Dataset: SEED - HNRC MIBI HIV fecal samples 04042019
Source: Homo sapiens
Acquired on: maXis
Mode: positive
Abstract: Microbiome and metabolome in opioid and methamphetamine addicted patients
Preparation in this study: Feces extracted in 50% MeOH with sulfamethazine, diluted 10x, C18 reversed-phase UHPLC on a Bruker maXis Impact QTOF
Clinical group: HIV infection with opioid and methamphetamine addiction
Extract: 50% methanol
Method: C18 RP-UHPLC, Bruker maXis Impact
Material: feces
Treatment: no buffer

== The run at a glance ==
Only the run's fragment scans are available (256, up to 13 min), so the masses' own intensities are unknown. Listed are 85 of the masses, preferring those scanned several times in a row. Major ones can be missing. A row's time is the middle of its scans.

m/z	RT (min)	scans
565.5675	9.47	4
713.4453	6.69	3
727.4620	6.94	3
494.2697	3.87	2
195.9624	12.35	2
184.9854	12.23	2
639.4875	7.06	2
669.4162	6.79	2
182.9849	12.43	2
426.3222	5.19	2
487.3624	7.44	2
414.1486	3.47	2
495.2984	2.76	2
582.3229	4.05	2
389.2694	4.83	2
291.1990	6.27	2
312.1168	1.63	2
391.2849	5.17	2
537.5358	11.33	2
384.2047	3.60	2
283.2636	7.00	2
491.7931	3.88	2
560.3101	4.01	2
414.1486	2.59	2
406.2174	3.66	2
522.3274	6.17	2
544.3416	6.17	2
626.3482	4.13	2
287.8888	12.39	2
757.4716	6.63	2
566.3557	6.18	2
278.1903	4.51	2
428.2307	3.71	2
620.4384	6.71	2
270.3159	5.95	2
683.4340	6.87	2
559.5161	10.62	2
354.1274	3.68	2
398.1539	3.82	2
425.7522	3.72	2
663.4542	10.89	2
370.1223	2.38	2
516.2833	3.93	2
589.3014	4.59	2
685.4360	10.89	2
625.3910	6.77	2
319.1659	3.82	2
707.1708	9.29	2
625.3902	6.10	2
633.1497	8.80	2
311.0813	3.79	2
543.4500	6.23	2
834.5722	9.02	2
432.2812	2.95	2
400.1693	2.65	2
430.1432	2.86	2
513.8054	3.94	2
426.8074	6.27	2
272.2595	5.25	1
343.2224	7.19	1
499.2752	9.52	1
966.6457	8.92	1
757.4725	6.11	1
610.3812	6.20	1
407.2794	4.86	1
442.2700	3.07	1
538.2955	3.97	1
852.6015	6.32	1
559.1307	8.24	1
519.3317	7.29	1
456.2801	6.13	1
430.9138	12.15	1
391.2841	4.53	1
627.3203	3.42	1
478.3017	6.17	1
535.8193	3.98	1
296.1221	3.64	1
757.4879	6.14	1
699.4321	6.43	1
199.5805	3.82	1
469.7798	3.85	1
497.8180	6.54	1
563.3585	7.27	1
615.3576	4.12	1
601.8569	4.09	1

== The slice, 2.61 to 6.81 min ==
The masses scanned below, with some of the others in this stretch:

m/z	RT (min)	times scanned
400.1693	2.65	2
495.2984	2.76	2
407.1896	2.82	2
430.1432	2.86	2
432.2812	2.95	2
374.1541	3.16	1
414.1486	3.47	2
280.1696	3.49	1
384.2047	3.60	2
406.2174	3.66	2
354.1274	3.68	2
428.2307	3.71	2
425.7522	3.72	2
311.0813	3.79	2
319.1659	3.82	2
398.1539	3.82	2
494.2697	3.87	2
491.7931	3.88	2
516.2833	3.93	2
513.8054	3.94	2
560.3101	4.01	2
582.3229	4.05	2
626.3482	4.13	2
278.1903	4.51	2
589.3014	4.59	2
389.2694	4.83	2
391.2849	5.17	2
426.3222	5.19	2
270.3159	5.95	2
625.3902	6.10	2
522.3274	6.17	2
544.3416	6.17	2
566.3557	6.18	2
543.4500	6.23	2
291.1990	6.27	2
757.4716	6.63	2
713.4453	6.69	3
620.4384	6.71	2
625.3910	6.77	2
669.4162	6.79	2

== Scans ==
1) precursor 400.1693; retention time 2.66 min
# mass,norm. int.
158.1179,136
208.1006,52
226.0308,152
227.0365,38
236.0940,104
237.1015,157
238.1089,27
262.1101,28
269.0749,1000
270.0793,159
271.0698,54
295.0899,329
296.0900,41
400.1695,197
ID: Tentatively 7-Hydroxy Quetiapine, OCCOCCN1CCN(C2=Nc3ccc(O)cc3Sc3ccccc32)CC1 (C21H25N3O3S, [M+H]+). Class: Benzothiazepines.
Structure candidates for C21H25N3O3S [M+H]+, most likely first:
- 7-Hydroxy Quetiapine, OCCOCCN1CCN(C2=Nc3ccc(O)cc3Sc3ccccc32)CC1 (0.67)
- Quetiapine Sulfoxide, [O-][S+]1c2ccccc2N=C(N2CCN(CCOCCO)CC2)c2ccccc21 (0.06)
- OCCOCCN1CCN(C2=Nc3cc(O)ccc3Sc3ccccc32)CC1 (0.04)
- not listed (0.23)
Annotated peaks:
- 400.1695 precursor
- 295.0899 C17H15N2OS+
- 269.0749 C15H13N2OS+
- 237.1015 C15H13N2O+
- 236.0940 C15H12N2O+•
- 208.1006 C8H18NO3S+
- 158.1179 C8H16NO2+

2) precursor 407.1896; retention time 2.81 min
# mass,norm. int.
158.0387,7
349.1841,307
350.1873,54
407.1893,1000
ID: Tentative composition C16H32NaO10+.

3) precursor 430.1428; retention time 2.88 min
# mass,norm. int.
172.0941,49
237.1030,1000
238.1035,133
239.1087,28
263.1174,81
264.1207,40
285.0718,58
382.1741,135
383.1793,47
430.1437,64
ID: C21H24N3O5S+; most likely C21H23N3O5S as [M+H]+. No structure assigned.

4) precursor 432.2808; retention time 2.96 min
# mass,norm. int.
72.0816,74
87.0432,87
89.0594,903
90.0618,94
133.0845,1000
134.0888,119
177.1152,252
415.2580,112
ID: Tentative composition C18H42NO10+. A better scan would help confirm this.

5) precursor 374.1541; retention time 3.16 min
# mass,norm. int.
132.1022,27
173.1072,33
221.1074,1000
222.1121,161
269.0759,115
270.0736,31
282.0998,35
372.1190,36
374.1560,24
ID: C19H24N3O3S+; most likely C19H23N3O3S as [M+H]+. No structure assigned.
Annotated peaks:
- 374.1560 precursor
- 221.1074 C15H13N2+

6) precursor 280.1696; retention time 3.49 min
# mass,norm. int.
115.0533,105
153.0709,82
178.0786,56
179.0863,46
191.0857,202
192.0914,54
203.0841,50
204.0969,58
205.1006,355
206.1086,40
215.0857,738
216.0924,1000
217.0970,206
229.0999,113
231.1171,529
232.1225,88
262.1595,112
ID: [M+H]+ of C19H21NO, probably E-10-Hydroxynortriptyline, CNCCC=C1c2ccccc2CC(O)c2ccccc21. Class: Dibenzocycloheptenes.
Structure candidates for C19H21NO [M+H]+, most likely first:
- E-10-Hydroxynortriptyline, CNCCC=C1c2ccccc2CC(O)c2ccccc21 (0.83)
- not listed (0.17)
Annotated peaks:
- 262.1595 C19H20N+ (loss of H2O)
- 231.1171 C18H15+
- 216.0924 C17H12+•
- 205.1006 C16H13+ (loss of C3H9NO)
- 191.0857 C15H11+ (loss of C4H11NO)
- 179.0863 C14H11+
- 115.0533 C9H7+

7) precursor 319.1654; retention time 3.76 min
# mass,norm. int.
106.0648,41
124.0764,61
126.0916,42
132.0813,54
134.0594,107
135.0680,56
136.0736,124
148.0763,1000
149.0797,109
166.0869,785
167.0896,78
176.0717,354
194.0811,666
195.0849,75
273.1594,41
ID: C17H23N2O4+; most likely C17H22N2O4 as [M+H]+. No structure assigned.
Annotated peaks:
- 273.1594 C16H21N2O2+ (loss of CH2O2)
- 194.0811 C10H12NO3+
- 166.0869 C9H12NO2+
- 148.0763 C9H10NO+
- 134.0594 C8H8NO+
- 132.0813 C9H10N+
- 126.0916 C7H12NO+
- 124.0764 C7H10NO+
- 106.0648 C7H8N+

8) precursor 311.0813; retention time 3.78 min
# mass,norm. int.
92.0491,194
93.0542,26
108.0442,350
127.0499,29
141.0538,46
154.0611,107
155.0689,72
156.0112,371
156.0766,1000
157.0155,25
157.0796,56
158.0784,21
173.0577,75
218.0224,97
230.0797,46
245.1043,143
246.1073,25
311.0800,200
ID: [M+H]+ of C12H14N4O4S, probably Sulfadimethoxine, COc1cc(NS(=O)(=O)c2ccc(N)cc2)nc(OC)n1. Class: Benzene and substituted derivatives.
Structure candidates for C12H14N4O4S [M+H]+, most likely first:
- Sulfadimethoxine, COc1cc(NS(=O)(=O)c2ccc(N)cc2)nc(OC)n1 (0.79)
- sulphamoprine, COc1cc(OC)nc(NS(=O)(=O)c2ccc(N)cc2)n1 (0.09)
- Sulfadoxine, COc1ncnc(NS(=O)(=O)c2ccc(N)cc2)c1OC (0.05)
- not listed (0.07)
Annotated peaks:
- 311.0800 precursor
- 218.0224 C6H8N3O4S+ (*S(=O)(=O)Nc1cc(OC)nc(OC)n1)
- 156.0766 C6H10N3O2+ (*Nc1cc(OC)nc(OC)n1)
- 156.0112 C6H6NO2S+ (*S(=O)(=O)c1ccc(N)cc1)
- 154.0611 C6H8N3O2+ (*Nc1cc(OC)nc(OC)n1)
- 141.0538 C7H9O3+
- 108.0442 C6H6NO+
- 92.0491 C6H6N+ (*c1ccc(N)cc1)

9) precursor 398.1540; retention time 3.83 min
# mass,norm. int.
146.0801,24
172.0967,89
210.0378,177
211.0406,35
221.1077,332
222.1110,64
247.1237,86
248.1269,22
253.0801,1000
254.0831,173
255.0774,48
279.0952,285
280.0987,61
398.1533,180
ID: [M+H]+ of C21H23N3O3S, probably O=C(O)COCCN1CCN(C2=Nc3ccccc3Sc3ccccc32)CC1. Class: Benzothiazepines.
Structure candidates for C21H23N3O3S [M+H]+, most likely first:
- O=C(O)COCCN1CCN(C2=Nc3ccccc3Sc3ccccc32)CC1 (0.73)
- not listed (0.27)
Annotated peaks:
- 398.1533 precursor
- 279.0952 C17H15N2S+
- 255.0774 C14H11N2O3+
- 253.0801 C15H13N2S+
- 221.1077 C15H13N2+
- 210.0378 C13H8NS+ (*C1=Nc2ccccc2Sc2ccccc21)
- 172.0967 C8H14NO3+

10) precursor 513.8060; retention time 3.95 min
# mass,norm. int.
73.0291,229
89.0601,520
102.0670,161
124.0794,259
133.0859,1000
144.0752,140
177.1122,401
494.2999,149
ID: Low-mass fragments fit 133.0859 C6H13O3+, 89.0601 C4H9O2+.

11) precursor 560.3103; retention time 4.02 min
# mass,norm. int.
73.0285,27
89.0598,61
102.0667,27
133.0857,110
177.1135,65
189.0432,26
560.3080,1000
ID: Low-mass fragments fit 133.0857 C6H13O3+, 89.0598 C4H9O2+, 73.0285 C3H5O2+.

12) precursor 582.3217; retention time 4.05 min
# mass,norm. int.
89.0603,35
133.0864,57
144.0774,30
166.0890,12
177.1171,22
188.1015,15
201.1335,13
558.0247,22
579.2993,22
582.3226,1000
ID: Low-mass fragments fit 133.0864 C6H13O3+, 89.0603 C4H9O2+.

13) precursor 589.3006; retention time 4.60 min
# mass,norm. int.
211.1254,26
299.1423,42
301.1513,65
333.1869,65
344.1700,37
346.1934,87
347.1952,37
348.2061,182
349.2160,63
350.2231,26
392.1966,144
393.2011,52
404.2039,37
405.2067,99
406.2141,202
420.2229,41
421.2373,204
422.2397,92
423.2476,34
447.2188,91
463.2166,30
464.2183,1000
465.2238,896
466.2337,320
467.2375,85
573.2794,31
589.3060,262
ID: C33H41N4O6+; most likely C33H40N4O6 as [M+H]+. No structure assigned. Class: Tetrapyrroles and derivatives.
Structure candidates for C33H40N4O6 [M+H]+, most likely first:
- CC=C1C(=CC2=NC(=Cc3[nH]c(CC4NC(=O)C(CC)=C4C)c(C)c3CCC(=O)O)C(CCC(=O)O)=C2C)NC(=O)C1C (in silico) (0.13)
- not listed (0.87)
Annotated peaks:
- 589.3060 precursor
- 466.2337 C26H32N3O5+
- 465.2238 C26H31N3O5+•
- 464.2183 C26H30N3O5+
- 405.2067 C26H29O4+
- 392.1966 C23H26N3O3+
- 349.2160 C24H29O2+
- 348.2061 C22H26N3O+
- 301.1513 C12H21N4O5+
- 299.1423 C22H19O+

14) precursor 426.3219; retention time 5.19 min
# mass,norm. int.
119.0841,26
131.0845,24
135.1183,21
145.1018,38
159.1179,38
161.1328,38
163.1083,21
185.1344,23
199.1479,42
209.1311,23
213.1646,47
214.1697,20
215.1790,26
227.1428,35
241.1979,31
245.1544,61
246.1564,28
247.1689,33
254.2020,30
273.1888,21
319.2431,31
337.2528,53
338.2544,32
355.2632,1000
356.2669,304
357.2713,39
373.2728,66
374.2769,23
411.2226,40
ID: cholic acid, CC(CCC(=O)O)C1CCC2C3C(O)CC4CC(O)CCC4(C)C3CC(O)C12C or a close isomer (C24H40O5, [M+NH4]+). Class: Steroids and steroid derivatives. A better scan would help confirm this.
Structure candidates for C24H40O5 [M+NH4]+, most likely first:
- cholic acid, CC(CCC(=O)O)C1CCC2C3C(O)CC4CC(O)CCC4(C)C3CC(O)C12C (0.38)
- CC(CCC(=O)O)C1C(O)CC2C3C(O)CC4CCCCC4(C)C3CC(O)C21C (0.05)
- CC(CCC(=O)O)C1CC(O)C2C3CCC4CC(O)CCC4(C)C3C(O)CC12C (0.05)
- avicholic acid, CC(CCC(=O)O)C1C(O)CC2C3C(O)CC4CC(O)CCC4(C)C3CCC21C (0.04)
- CC(CCC(=O)O)C1CCC2C3C(O)CC4CC(O)CCC4(C)C3C(O)CC12C (0.03)
- not listed (0.45)
Annotated peaks:
- 373.2728 C24H37O3+ (loss of 2 H2O + NH3)
- 355.2632 C24H35O2+
- 337.2528 C24H33O+
- 213.1646 C16H21+
- 199.1479 C15H19+

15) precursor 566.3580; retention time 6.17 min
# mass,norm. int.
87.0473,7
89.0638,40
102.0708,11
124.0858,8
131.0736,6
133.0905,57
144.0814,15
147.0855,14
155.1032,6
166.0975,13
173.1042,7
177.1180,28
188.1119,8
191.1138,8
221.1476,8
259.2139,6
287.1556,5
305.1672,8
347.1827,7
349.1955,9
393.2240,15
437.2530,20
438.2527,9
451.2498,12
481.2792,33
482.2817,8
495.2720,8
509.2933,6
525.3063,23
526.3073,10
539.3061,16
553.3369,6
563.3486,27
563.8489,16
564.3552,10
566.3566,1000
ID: Low-mass fragments fit 166.0975 C8H12N3O+, 144.0814 C10H10N+.

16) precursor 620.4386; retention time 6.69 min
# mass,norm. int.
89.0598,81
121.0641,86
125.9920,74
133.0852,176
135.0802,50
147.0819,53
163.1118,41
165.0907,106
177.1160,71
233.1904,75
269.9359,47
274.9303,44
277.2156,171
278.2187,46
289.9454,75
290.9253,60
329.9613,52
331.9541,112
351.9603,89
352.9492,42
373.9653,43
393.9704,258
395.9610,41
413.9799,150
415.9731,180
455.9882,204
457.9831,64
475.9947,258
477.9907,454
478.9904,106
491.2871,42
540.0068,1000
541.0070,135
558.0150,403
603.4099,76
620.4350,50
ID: The ion is C32H62NO10+. A better scan would help confirm this. Much of the strong signal is not assigned to this ion.

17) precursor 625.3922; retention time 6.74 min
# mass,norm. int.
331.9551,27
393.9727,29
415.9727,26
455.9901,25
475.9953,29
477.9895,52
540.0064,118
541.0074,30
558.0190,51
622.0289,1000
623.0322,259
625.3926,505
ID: The ion is C32H58NaO10+. Another ion of the same compound would help confirm this. Much of the strong signal is not assigned to this ion.

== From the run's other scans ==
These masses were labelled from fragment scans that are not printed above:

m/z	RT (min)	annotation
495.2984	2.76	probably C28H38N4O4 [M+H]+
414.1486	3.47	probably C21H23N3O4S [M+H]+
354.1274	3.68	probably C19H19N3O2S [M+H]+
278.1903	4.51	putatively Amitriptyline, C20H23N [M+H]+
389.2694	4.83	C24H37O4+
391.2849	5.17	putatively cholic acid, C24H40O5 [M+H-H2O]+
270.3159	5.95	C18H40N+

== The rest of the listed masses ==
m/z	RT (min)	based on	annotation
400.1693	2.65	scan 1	tentatively 7-Hydroxy Quetiapine, C21H25N3O3S [M+H]+
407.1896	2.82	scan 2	tentatively C16H32NaO10+
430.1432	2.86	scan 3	probably C21H23N3O5S [M+H]+
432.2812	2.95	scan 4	tentatively C18H42NO10+
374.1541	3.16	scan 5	probably C19H23N3O3S [M+H]+
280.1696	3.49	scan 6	likely E-10-Hydroxynortriptyline, C19H21NO [M+H]+
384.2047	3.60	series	probably an ethoxylated polymer, one of a series 44.026 Da apart in neutral mass
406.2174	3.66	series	probably an ethoxylated polymer, one of a series 44.026 Da apart in neutral mass
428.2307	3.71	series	probably an ethoxylated polymer, one of a series 44.026 Da apart in neutral mass
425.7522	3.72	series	probably an ethoxylated polymer, one of a series 44.026 Da apart in neutral mass
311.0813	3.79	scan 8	likely Sulfadimethoxine, C12H14N4O4S [M+H]+, often an added standard
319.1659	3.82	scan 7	probably C17H22N2O4 [M+H]+
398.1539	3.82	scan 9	likely O=C(O)COCCN1CCN(C2=Nc3ccccc3Sc3ccccc32)CC1, C21H23N3O3S [M+H]+
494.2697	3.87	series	probably an ethoxylated polymer, one of a series 44.026 Da apart in neutral mass
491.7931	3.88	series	probably an ethoxylated polymer, one of a series 44.026 Da apart in neutral mass
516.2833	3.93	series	probably an ethoxylated polymer, one of a series 44.026 Da apart in neutral mass
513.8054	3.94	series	probably an ethoxylated polymer, one of a series 44.026 Da apart in neutral mass
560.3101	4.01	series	probably an ethoxylated polymer, one of a series 44.026 Da apart in neutral mass
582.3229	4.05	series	probably an ethoxylated polymer, one of a series 44.026 Da apart in neutral mass
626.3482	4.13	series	probably an ethoxylated polymer, one of a series 44.026 Da apart in neutral mass
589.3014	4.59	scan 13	probably C33H40N4O6 [M+H]+
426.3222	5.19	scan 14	likely cholic acid or an isomer, C24H40O5 [M+NH4]+
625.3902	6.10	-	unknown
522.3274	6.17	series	probably an ethoxylated polymer, one of a series 44.026 Da apart in neutral mass
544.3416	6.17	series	probably an ethoxylated polymer, one of a series 44.026 Da apart in neutral mass
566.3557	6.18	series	probably an ethoxylated polymer, one of a series 44.026 Da apart in neutral mass
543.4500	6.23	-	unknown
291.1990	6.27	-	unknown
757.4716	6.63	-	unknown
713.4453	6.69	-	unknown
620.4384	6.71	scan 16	probably C32H62NO10+ (the spectrum may be mixed)
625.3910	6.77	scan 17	probably C32H58NaO10+ (the spectrum may be mixed)
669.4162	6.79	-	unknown